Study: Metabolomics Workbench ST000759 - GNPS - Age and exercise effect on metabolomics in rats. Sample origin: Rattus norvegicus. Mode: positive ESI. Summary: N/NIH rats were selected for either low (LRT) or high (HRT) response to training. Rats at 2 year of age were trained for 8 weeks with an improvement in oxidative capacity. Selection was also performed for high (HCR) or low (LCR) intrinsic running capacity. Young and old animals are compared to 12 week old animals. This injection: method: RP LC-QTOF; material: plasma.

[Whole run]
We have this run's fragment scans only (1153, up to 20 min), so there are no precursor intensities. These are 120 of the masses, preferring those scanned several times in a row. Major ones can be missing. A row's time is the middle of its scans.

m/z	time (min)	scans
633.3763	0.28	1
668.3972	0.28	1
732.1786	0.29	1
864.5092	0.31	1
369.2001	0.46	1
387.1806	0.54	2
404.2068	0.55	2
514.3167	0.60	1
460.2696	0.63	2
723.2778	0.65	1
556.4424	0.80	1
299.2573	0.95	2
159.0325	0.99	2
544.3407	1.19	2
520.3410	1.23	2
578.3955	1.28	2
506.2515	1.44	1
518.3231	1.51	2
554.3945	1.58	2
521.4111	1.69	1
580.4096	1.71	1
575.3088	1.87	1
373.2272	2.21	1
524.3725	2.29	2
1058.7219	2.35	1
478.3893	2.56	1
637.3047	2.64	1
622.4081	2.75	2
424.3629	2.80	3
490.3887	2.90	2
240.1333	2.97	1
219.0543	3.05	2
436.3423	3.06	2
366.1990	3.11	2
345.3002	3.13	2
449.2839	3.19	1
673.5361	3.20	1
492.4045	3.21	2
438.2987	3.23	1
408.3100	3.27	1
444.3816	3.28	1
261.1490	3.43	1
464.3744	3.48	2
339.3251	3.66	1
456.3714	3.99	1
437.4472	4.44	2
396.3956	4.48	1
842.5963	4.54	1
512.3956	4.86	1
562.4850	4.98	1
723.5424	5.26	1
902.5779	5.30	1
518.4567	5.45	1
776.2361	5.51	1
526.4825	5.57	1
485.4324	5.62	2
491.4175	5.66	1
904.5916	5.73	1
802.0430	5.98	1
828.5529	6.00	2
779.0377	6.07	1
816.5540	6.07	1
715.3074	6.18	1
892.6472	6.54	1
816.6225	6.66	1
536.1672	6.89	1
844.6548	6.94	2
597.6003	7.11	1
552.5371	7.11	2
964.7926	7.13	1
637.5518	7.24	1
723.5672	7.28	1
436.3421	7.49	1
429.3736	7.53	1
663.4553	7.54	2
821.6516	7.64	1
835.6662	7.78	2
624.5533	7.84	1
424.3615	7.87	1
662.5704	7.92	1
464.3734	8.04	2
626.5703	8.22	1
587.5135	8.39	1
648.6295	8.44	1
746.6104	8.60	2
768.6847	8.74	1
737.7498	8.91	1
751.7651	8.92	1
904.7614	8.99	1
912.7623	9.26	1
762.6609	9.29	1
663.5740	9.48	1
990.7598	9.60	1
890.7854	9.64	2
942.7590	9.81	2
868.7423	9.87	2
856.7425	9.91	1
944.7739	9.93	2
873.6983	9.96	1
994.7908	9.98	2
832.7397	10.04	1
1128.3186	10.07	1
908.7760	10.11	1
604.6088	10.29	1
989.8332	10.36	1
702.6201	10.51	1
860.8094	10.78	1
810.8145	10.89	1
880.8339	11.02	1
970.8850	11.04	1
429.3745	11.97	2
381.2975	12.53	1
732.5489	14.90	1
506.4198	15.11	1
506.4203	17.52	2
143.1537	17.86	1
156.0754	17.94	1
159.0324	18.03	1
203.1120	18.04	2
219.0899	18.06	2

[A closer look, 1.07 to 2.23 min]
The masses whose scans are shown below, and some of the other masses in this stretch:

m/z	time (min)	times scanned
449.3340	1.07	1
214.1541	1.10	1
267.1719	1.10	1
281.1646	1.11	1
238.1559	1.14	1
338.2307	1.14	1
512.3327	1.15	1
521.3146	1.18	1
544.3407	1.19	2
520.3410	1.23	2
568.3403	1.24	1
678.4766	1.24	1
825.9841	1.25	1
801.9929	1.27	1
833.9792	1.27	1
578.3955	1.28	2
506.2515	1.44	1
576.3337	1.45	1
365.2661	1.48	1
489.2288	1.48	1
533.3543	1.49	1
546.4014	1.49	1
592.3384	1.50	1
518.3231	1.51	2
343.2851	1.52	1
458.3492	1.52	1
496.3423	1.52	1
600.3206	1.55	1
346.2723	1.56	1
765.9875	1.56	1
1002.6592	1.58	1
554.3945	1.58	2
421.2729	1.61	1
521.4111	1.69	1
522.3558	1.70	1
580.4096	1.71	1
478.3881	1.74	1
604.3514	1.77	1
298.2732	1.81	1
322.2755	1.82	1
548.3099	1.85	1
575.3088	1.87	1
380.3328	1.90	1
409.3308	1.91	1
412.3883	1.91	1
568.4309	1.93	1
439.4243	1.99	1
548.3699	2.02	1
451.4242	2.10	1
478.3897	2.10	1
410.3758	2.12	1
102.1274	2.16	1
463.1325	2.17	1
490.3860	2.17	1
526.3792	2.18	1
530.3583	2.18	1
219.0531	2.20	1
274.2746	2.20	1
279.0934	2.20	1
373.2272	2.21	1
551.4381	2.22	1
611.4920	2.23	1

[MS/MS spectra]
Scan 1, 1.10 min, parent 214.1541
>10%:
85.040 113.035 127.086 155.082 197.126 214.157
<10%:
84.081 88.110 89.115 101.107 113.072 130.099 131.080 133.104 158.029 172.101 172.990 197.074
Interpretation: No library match. Ranked ion formulas (unconfirmed): C8H21N3NaO2+, score 0.18. Neutral losses: NH3 to 197.126. Fragments with one fitting formula: 85.040 C3H5N2O+, 84.081 C5H10N+.

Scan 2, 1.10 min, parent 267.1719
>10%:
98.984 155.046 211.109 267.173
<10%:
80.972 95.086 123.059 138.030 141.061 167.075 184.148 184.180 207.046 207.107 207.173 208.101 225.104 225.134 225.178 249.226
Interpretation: [M+H]+ of C12H27O4P, probably Tributyl phosphate, CCCCOP(=O)(OCCCC)OCCCC. A better scan would help confirm this. Estimated probability 0.71.
Ranked candidates for C12H27O4P [M+H]+: 71% Tributyl phosphate, CCCCOP(=O)(OCCCC)OCCCC; 5% Triisobutyl phosphate, CC(C)COP(=O)(OCC(C)C)OCC(C)C; 24% other
Fragment ions: m/z 98.984 H4O4P+; m/z 155.046 C4H12O4P+; m/z 211.109 C8H20O4P+ loss of C4H8; m/z 267.173 C12H28O4P+ precursor

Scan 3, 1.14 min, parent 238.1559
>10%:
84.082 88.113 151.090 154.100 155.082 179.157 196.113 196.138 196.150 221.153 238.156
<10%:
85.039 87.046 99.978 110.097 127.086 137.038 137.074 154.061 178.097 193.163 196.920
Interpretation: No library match. No formula scored well. Fragments with one fitting formula: 110.097 C7H12N+, 88.113 C5H14N+, 85.039 C3H5N2O+, 84.082 C5H10N+. Commonly read as 84.082 (lysine or pipecolate immonium), though other structures fit.

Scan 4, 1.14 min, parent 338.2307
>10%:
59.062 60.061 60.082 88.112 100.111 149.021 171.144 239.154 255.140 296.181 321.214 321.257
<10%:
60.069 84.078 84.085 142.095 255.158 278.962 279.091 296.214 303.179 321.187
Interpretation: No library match. No formula scored well. Neutral losses: C3H6 to 296.181. Fragments with one fitting formula: 100.111 C6H14N+, 88.112 C5H14N+.

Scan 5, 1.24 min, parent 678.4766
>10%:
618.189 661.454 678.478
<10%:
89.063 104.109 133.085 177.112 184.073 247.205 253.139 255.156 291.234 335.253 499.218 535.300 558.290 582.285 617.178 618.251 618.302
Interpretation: Best ion formula, uncertain: C35H68NO11+. A better scan would help confirm this.

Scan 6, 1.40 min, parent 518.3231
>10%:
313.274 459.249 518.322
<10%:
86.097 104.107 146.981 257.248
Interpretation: Tentatively the lipid LPC 16:0 (C24H50NO7P, [M+Na]+). Estimated probability 0.64.
Fragment ions: m/z 146.981 C2H5NaO4P+; m/z 313.274 C19H37O3+; m/z 459.249 C21H41NaO7P+ loss of C3H9N; m/z 518.322 C24H50NNaO7P+ precursor

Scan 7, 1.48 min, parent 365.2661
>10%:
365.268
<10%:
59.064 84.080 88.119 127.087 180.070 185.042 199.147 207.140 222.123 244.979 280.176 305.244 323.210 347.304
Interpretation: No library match. No formula scored well. Neutral losses: C2H4O2 to 305.244. Fragments with one fitting formula: 84.080 C5H10N+.

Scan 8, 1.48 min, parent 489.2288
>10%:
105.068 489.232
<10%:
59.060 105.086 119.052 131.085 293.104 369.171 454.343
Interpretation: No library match. No formula scored well. Fragments with one fitting formula: 131.085 C10H11+, 59.060 C2H7N2+.

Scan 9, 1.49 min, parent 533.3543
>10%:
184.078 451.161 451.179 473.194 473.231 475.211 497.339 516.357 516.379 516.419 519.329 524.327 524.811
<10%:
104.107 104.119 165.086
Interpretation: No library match. No formula scored well. Fragments with one fitting formula: 104.119 C4H14N3+, 104.107 C5H14NO+.

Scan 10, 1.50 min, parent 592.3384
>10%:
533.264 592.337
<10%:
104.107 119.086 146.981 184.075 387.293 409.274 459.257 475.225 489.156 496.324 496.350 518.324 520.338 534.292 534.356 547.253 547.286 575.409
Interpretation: Likely formula C30H52NO7P ([M+Na]+, ion C30H52NNaO7P+). Estimated probability 0.91.
Fragment ions: m/z 104.107 C5H14NO+; m/z 119.086 C9H11+; m/z 146.981 C2H5NaO4P+; m/z 184.075 C12H10NO+; m/z 533.264 C27H43NaO7P+ loss of C3H9N; m/z 534.292 C27H46NNaO6P+ loss of C3H6O; m/z 592.337 C30H52NNaO7P+ precursor

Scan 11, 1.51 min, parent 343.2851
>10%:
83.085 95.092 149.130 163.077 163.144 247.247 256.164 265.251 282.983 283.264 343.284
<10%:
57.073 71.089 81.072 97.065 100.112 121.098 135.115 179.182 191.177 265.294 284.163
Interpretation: Best ion formula, uncertain: C20H39O4+. Estimated probability 0.83.
Ranked candidates for C20H38O4 [M+H]+: 20% 12-acetyloxyoctadecanoic acid, CCCCCCC(CCCCCCCCCCC(=O)O)OC(C)=O; 17% 3-Acetoxystearic acid, CCCCCCCCCCCCCCCC(CC(=O)O)OC(C)=O; 7% 18-acetyloxyoctadecanoic acid, CC(=O)OCCCCCCCCCCCCCCCCCC(=O)O; 6% 3-acetyloxy-16-methylheptadecanoic acid, CC(=O)OC(CCCCCCCCCCCCC(C)C)CC(=O)O; 6% 2,2-dihydroxyethyl (Z)-octadec-9-enoate, CCCCCCCCC=CCCCCCCCC(=O)OCC(O)O; 44% other
Fragment ions: m/z 83.085 C6H11+; m/z 97.065 C6H9O+; m/z 265.251 C18H33O+ loss of C2H6O3; m/z 283.264 C18H35O2+ loss of C2H4O2; m/z 343.284 C20H39O4+ precursor

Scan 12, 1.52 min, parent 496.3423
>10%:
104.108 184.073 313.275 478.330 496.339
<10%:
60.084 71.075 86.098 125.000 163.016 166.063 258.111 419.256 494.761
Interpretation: Appears at about the same time as scan 6, and together they fit one molecule, C24H50NO7P, as [M+Na]+ there and [M+H]+ here. [M+H]+ of LPC 16:0, C24H50NO7P (rule-based lipid annotation).
Fragment ions: m/z 86.098 C5H12N+; m/z 104.108 C5H14NO+; m/z 125.000 C2H6O4P+; m/z 166.063 C5H13NO3P+; m/z 184.073 C5H15NO4P+; m/z 313.275 C19H37O3+; m/z 419.256 C21H40O6P+; m/z 478.330 C24H49NO6P+ loss of H2O; m/z 496.339 C24H51NO7P+ precursor

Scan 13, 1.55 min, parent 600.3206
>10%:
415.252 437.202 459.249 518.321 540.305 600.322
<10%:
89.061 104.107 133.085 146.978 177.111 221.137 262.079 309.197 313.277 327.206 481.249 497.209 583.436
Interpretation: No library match. Ranked ion formulas (unconfirmed): C33H46NO9+, score 0.15. Fragments with one fitting formula: 104.107 C5H14NO+.

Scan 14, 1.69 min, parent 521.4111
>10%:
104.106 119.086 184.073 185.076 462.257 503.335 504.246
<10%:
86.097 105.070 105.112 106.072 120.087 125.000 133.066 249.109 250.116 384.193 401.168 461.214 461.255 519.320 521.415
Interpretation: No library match. No formula scored well. Fragments with one fitting formula: 119.086 C9H11+, 105.070 C8H9+, 104.106 C5H14NO+.

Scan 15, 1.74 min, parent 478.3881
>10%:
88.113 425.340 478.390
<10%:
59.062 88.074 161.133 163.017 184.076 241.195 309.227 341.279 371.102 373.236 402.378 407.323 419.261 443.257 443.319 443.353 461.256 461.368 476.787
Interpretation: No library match. Ranked ion formulas (unconfirmed): C29H52NO4+, score 0.45. Fragments with one fitting formula: 88.113 C5H14N+.

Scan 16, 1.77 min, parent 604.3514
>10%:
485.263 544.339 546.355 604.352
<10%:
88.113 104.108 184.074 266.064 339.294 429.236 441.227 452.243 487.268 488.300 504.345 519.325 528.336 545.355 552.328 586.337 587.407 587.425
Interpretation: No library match. Ranked ion formulas (unconfirmed): C33H50NO9+, score 0.25. Fragments with one fitting formula: 104.108 C5H14NO+, 88.113 C5H14N+. Commonly read as 104.108 (choline), though other structures fit.

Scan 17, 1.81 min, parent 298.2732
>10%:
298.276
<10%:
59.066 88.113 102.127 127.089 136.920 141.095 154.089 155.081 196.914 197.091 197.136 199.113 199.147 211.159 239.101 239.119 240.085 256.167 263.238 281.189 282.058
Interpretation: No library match. No formula scored well. Fragments with one fitting formula: 102.127 C6H16N+, 88.113 C5H14N+.

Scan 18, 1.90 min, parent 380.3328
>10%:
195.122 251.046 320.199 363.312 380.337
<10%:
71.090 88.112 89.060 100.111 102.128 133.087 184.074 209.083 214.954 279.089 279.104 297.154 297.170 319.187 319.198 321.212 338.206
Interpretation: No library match. No formula scored well. Fragments with one fitting formula: 102.128 C6H16N+, 89.060 C4H9O2+.

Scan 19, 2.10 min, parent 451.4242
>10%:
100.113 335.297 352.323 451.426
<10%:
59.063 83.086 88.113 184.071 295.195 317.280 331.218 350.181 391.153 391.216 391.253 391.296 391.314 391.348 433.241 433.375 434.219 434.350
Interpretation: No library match. Ranked ion formulas (unconfirmed): C28H55N2O2+, score 0.17. Fragments with one fitting formula: 100.113 C6H14N+.

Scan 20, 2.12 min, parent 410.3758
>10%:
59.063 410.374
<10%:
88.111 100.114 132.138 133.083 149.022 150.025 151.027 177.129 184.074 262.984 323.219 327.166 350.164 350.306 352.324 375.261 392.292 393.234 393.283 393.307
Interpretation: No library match. No formula scored well. Fragments with one fitting formula: 132.138 C7H18NO+, 88.111 C5H14N+.

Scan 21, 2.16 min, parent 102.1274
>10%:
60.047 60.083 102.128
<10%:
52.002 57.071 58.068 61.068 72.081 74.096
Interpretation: Best ion formula, uncertain: C6H16N+.

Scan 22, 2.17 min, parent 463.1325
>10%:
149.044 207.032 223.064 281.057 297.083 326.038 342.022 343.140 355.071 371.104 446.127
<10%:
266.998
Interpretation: Likely siloxane background ion. A better scan would help confirm this. Estimated probability 0.92.

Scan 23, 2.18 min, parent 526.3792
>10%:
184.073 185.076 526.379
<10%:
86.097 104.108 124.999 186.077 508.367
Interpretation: Best ion formula, uncertain: C26H55NO7P+. Estimated probability 0.88. Class: Glycerophospholipids. What was isolated is the M+2 isotope of that ion.

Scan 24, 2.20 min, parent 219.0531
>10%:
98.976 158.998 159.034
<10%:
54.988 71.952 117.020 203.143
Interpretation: Likely metal adduct ion. Estimated probability 0.60.

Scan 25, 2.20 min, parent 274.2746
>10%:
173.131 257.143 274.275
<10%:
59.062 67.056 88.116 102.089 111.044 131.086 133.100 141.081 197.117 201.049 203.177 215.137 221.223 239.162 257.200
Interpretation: Best ion formula, uncertain: C16H36NO2+. A better scan would help confirm this.

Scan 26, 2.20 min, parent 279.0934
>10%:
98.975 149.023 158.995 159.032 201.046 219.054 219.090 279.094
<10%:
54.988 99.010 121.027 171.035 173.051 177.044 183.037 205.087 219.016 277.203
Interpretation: Likely metal adduct ion. Estimated probability 0.62.

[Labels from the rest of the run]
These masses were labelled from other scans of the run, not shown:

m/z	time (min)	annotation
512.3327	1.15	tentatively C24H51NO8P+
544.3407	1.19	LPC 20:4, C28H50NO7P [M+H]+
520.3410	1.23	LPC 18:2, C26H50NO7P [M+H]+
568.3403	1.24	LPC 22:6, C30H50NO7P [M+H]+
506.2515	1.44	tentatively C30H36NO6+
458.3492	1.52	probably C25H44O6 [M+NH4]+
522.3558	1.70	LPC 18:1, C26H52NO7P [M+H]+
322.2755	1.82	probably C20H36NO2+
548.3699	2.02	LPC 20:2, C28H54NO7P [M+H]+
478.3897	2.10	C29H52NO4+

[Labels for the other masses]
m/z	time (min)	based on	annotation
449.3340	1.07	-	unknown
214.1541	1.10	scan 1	unknown
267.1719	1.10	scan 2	likely Tributyl phosphate, C12H27O4P [M+H]+, usually a lab contaminant
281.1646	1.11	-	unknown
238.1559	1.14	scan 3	unknown
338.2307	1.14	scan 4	unknown
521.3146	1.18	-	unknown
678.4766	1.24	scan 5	tentatively C35H68NO11+
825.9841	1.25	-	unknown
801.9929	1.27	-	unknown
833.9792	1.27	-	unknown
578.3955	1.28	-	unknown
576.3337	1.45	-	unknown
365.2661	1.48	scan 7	unknown
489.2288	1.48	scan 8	unknown
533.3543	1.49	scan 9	unknown
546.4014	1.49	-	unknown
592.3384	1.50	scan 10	probably C30H52NO7P [M+Na]+
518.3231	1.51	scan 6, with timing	probably [M+Na]+ of the molecule that gives 496.3423 (LPC 16:0)
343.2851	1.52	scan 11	tentatively C20H39O4+
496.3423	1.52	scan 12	LPC 16:0, C24H50NO7P [M+H]+
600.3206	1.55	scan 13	unknown
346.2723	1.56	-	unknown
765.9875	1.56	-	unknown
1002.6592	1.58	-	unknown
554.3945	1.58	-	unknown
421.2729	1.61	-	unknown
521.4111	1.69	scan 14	unknown
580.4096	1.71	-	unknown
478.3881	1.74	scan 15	unknown
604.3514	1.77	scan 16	unknown
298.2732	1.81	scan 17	unknown
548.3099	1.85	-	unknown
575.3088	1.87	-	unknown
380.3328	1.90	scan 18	unknown
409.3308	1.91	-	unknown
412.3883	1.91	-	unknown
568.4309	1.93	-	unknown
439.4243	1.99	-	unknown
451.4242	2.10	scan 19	unknown
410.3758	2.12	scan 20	unknown
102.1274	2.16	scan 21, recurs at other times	tentatively C6H16N+ (perhaps background, or a peak's tail)
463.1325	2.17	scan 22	probably a siloxane background ion
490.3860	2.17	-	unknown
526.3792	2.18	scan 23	perhaps an isotope peak of C26H55NO7P+
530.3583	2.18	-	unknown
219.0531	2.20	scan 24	probably a metal adduct ion
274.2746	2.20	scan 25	tentatively C16H36NO2+
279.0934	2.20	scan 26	probably a metal adduct ion
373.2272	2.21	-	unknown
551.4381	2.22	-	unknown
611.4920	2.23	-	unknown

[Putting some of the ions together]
- At 1.52 min, 2 masses probably come from one molecule, LPC 16:0 (C24H50NO7P): 496.3423 [M+H]+ and 518.3231 [M+Na]+.